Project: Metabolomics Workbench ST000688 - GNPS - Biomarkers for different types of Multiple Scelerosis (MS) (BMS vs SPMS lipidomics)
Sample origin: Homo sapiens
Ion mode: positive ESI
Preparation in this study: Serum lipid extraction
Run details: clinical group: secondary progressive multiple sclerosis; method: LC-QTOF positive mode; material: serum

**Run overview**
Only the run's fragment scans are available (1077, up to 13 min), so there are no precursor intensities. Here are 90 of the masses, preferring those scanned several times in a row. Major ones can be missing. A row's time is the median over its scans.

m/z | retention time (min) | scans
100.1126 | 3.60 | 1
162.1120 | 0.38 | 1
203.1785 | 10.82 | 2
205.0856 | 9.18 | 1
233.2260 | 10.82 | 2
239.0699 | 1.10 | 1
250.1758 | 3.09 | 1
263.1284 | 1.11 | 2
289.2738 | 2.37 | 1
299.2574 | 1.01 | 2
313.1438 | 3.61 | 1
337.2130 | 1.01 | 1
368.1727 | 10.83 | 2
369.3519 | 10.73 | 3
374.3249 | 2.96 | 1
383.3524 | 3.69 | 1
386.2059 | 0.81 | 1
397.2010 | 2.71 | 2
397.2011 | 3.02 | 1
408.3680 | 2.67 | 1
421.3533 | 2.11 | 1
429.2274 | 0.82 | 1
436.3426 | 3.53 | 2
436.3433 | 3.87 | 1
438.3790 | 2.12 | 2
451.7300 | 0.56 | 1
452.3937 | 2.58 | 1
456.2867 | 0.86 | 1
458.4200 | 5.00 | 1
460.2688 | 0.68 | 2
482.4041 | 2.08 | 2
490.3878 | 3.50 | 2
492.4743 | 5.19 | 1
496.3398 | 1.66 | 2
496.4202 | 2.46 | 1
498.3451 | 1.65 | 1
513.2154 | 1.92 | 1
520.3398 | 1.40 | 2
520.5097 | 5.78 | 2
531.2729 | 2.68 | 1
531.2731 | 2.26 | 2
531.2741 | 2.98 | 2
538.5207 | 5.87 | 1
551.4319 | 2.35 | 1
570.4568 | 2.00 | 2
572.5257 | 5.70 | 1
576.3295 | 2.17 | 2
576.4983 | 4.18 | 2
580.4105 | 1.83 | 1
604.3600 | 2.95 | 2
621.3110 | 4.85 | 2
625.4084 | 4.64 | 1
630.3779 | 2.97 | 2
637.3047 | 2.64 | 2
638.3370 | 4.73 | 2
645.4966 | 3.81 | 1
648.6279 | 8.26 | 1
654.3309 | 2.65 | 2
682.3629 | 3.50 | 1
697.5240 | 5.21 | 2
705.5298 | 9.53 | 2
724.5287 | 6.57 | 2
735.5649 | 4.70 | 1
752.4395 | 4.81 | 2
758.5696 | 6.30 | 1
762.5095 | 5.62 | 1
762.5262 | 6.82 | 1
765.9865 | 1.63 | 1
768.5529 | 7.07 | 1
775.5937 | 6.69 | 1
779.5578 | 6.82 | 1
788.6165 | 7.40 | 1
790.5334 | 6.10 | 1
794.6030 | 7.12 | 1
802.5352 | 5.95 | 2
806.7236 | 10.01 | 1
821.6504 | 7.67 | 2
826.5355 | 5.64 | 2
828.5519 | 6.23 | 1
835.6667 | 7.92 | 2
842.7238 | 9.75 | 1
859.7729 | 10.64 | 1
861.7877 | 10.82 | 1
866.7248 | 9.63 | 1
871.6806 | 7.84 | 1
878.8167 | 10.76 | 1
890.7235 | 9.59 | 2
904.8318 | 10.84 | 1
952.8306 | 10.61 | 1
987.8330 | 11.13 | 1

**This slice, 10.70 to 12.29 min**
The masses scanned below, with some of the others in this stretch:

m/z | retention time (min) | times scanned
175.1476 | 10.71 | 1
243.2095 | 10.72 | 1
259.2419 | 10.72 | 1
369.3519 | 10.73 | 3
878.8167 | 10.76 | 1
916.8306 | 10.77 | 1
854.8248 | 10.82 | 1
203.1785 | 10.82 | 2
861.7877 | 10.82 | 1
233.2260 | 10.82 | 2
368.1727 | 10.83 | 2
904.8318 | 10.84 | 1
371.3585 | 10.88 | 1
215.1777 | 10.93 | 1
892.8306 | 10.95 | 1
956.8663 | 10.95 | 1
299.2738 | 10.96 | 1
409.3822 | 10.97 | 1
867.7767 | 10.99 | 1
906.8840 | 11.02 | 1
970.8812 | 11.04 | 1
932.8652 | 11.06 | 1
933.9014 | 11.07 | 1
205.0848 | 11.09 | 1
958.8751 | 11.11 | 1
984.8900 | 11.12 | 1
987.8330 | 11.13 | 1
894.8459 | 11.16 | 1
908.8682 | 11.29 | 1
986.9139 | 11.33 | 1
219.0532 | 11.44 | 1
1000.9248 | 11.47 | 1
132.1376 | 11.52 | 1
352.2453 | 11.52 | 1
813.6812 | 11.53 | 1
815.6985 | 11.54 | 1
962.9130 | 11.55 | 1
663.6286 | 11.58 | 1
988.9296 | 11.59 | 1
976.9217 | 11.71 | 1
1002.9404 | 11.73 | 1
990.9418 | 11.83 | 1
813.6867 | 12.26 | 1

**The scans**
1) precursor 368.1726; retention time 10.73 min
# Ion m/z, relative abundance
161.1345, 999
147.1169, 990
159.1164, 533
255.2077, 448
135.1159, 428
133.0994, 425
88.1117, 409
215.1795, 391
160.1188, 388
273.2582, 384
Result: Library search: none. Formula: undetermined. By mass alone: 159.1164 C12H15+, 147.1169 C11H15+, 135.1159 C10H15+, 88.1117 C5H14N+.

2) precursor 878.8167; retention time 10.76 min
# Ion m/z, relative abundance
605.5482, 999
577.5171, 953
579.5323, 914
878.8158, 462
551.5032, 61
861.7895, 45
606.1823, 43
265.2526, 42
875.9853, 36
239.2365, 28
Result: [M+NH4]+ of TG 52:1, C55H104O6 (rule-based lipid annotation).
Assigned peaks: 265.2526: C18H33O+ | 551.5032: C35H67O4+ | 577.5171: C37H69O4+ | 579.5323: C37H71O4+ | 605.5482: C39H73O4+ | 861.7895: C55H105O6+ (loss of NH3) | 878.8158: C55H108NO6+ precursor

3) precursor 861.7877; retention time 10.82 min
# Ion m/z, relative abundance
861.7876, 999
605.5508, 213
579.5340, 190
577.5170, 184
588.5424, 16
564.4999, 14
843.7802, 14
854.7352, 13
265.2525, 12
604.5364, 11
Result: Comes out with scan 2, and together they fit one molecule, C55H104O6, as [M+NH4]+ there and [M+H]+ here. The ion is then C55H105O6+.
Assigned peaks: 265.2525: C18H33O+ | 577.5170: C37H69O4+ | 579.5340: C37H71O4+ | 605.5508: C39H73O4+ | 843.7802: C55H103O5+ (loss of H2O) | 861.7876: C55H105O6+ precursor

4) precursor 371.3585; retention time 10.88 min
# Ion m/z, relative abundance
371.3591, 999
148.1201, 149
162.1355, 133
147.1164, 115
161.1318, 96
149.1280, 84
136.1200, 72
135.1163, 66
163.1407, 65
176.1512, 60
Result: Best ion formula, uncertain: C27H45+. The selected precursor is its M+2 isotope peak.

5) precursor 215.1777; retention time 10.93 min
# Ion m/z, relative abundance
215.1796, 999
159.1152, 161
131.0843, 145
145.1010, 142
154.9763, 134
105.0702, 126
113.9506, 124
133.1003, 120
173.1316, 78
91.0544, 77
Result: Ion formula C16H23+; adduct and structure open.

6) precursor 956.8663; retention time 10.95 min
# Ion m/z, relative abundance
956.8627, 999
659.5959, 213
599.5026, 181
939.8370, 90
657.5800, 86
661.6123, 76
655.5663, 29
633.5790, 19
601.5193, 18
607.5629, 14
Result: Lipid: TG 58:4 (C61H110O6, [M+NH4]+). Sum composition; the individual chains are not resolved.
Assigned peaks: 599.5026: C39H67O4+ | 601.5193: C39H69O4+ | 607.5629: C39H75O4+ | 633.5790: C41H77O4+ | 655.5663: C43H75O4+ | 657.5800: C43H77O4+ | 659.5959: C43H79O4+ | 661.6123: C43H81O4+ | 939.8370: C61H111O6+ (loss of NH3) | 956.8627: C61H114NO6+ precursor

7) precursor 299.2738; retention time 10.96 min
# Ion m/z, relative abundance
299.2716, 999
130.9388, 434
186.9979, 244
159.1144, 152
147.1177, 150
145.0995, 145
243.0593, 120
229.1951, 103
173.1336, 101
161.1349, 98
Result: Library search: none. Formula: undetermined. By mass alone: 147.1177 C11H15+.

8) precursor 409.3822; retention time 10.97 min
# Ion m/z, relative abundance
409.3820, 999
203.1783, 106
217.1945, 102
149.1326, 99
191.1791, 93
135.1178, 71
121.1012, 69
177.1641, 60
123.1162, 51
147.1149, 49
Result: Best ion formula, uncertain: C30H49+. The call may need more than this one scan. (p = 0.66).
Assigned peaks: 121.1012: C9H13+ | 123.1162: C9H15+ | 149.1326: C11H17+ | 177.1641: C13H21+ | 191.1791: C14H23+ | 203.1783: C15H23+ | 217.1945: C16H25+ | 409.3820: C30H49+ precursor

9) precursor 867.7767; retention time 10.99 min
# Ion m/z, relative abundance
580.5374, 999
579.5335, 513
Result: Ion formula C55H104NaO5+; adduct and structure open. This ion alone may not settle the call.

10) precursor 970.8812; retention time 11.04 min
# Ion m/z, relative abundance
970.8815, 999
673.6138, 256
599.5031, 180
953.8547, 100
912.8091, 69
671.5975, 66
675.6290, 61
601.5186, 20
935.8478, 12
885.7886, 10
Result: Lipid: TG 59:4 (C62H112O6, [M+NH4]+).
Assigned peaks: 599.5031: C39H67O4+ | 601.5186: C39H69O4+ | 671.5975: C44H79O4+ | 673.6138: C44H81O4+ | 675.6290: C44H83O4+ | 912.8091: C59H108O6+• | 935.8478: C62H111O5+ (loss of H2O + NH3) | 953.8547: C62H113O6+ (loss of NH3) | 970.8815: C62H116NO6+ precursor

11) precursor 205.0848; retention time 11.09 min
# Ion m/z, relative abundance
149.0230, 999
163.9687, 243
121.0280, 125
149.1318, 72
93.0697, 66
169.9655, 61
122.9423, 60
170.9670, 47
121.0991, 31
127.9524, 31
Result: [M+H-H2O]+ of C12H14O4; probably Monobutyl phthalate, CCCCOC(=O)c1ccccc1C(=O)O or a near isomer. (p = 0.82). Likely class: Benzene and substituted derivatives.
Assigned peaks: 93.0697: C7H9+ | 121.0280: C7H5O2+ (loss of C5H8O) | 149.0230: C8H5O3+ (loss of C4H8)
Candidates for C12H14O4 [M+H-H2O]+, with the chance of each: Monobutyl phthalate, CCCCOC(=O)c1ccccc1C(=O)O (0.39) | not listed (0.61)

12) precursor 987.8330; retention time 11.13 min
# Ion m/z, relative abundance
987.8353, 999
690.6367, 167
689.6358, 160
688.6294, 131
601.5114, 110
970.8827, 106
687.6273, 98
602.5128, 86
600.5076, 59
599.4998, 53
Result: Best ion formula, uncertain: C63H112NaO6+. This ion alone may not settle the call.

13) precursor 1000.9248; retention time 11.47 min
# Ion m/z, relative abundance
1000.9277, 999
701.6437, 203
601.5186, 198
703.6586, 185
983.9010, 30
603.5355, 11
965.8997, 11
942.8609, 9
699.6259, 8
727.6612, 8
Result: Lipid: TG 61:3 (C64H118O6, [M+NH4]+).
Assigned peaks: 601.5186: C39H69O4+ | 603.5355: C39H71O4+ | 699.6259: C46H83O4+ | 701.6437: C46H85O4+ | 703.6586: C46H87O4+ | 983.9010: C64H119O6+ (loss of NH3) | 1000.9277: C64H122NO6+ precursor

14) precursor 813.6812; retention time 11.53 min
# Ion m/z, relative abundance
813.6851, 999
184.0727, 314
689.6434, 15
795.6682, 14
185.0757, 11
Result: Likely formula C47H93N2O6P ([M+H]+, ion C47H94N2O6P+). (p = 0.82). Likely class: Sphingolipids.
Assigned peaks: 184.0727: C5H15NO4P+ | 795.6682: C47H92N2O5P+ (loss of H2O) | 813.6851: C47H94N2O6P+ precursor

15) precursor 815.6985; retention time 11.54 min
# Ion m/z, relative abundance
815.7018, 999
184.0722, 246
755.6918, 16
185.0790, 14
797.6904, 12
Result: [M+H]+ of SM 42:1;O2, C47H95N2O6P. (p = 0.91).
Assigned peaks: 184.0722: C5H15NO4P+ | 797.6904: C47H94N2O5P+ (loss of H2O) | 815.7018: C47H96N2O6P+ precursor

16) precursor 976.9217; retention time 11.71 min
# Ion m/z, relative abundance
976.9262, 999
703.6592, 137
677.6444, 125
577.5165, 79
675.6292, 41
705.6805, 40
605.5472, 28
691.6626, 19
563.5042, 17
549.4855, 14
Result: Level 3: TG 59:1 | C62H118O6 | [M+NH4]+. Only the total of carbons and double bonds is known.
Assigned peaks: 549.4855: C35H65O4+ | 563.5042: C36H67O4+ | 577.5165: C37H69O4+ | 605.5472: C39H73O4+ | 675.6292: C44H83O4+ | 677.6444: C44H85O4+ | 691.6626: C45H87O4+ | 703.6592: C46H87O4+ | 976.9262: C62H122NO6+ precursor

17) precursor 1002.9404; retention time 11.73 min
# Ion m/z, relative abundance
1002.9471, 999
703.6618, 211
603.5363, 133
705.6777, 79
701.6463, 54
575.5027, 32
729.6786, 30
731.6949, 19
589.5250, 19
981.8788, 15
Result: Lipid: TG 61:2 (C64H120O6, [M+NH4]+).
Assigned peaks: 575.5027: C37H67O4+ | 603.5363: C39H71O4+ | 701.6463: C46H85O4+ | 703.6618: C46H87O4+ | 705.6777: C46H89O4+ | 729.6786: C48H89O4+ | 731.6949: C48H91O4+ | 1002.9471: C64H124NO6+ precursor

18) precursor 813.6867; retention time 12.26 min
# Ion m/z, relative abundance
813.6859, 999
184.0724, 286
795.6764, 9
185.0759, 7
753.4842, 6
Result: Probably SM 42:2;O2, C47H93N2O6P, as [M+H]+. (p = 0.82).
Assigned peaks: 184.0724: C5H15NO4P+ | 813.6859: C47H94N2O6P+ precursor

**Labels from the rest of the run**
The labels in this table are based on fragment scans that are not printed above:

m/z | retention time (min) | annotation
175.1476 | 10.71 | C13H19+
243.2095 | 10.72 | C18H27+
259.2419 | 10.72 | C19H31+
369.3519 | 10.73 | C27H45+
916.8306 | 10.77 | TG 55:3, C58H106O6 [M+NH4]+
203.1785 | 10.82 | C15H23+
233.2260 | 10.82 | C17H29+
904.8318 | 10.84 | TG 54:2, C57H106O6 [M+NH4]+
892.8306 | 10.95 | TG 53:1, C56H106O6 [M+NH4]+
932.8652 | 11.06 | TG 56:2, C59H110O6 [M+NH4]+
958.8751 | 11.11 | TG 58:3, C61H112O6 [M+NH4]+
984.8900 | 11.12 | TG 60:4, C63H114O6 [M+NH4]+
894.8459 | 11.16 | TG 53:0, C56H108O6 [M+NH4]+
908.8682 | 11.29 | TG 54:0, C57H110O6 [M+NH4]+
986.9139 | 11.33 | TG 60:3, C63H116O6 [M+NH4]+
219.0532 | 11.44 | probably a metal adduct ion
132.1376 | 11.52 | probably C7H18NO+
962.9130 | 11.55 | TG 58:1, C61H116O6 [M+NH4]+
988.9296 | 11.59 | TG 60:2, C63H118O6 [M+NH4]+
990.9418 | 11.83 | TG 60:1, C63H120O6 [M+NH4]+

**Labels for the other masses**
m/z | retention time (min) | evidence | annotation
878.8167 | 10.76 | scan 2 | TG 52:1, C55H104O6 [M+NH4]+
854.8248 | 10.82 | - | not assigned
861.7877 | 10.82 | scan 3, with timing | probably [M+H]+ of the molecule that gives 878.8167 (TG 52:1)
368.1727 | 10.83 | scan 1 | not assigned
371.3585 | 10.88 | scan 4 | perhaps an isotope peak of C27H45+
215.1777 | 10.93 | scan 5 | probably C16H23+
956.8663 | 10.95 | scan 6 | TG 58:4, C61H110O6 [M+NH4]+
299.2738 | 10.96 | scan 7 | not assigned
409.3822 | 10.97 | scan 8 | tentatively C30H49+
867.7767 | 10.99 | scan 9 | probably C55H104NaO5+
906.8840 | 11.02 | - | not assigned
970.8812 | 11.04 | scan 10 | TG 59:4, C62H112O6 [M+NH4]+
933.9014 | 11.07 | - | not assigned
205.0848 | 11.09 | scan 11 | likely Monobutyl phthalate or an isomer, C12H14O4 [M+H-H2O]+, usually a lab contaminant
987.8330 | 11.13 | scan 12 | tentatively C63H112NaO6+
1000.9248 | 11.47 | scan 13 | TG 61:3, C64H118O6 [M+NH4]+
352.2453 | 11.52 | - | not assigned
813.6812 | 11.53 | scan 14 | probably C47H93N2O6P [M+H]+
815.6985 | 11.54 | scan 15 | SM 42:1;O2, C47H95N2O6P [M+H]+
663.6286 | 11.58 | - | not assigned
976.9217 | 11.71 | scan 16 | TG 59:1, C62H118O6 [M+NH4]+
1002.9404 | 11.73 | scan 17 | TG 61:2, C64H120O6 [M+NH4]+
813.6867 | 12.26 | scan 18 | likely SM 42:2;O2, C47H93N2O6P [M+H]+

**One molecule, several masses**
- At 10.76 min, 2 masses probably come from one molecule, TG 52:1 (C55H104O6): 878.8167 [M+NH4]+ and 861.7877 [M+H]+.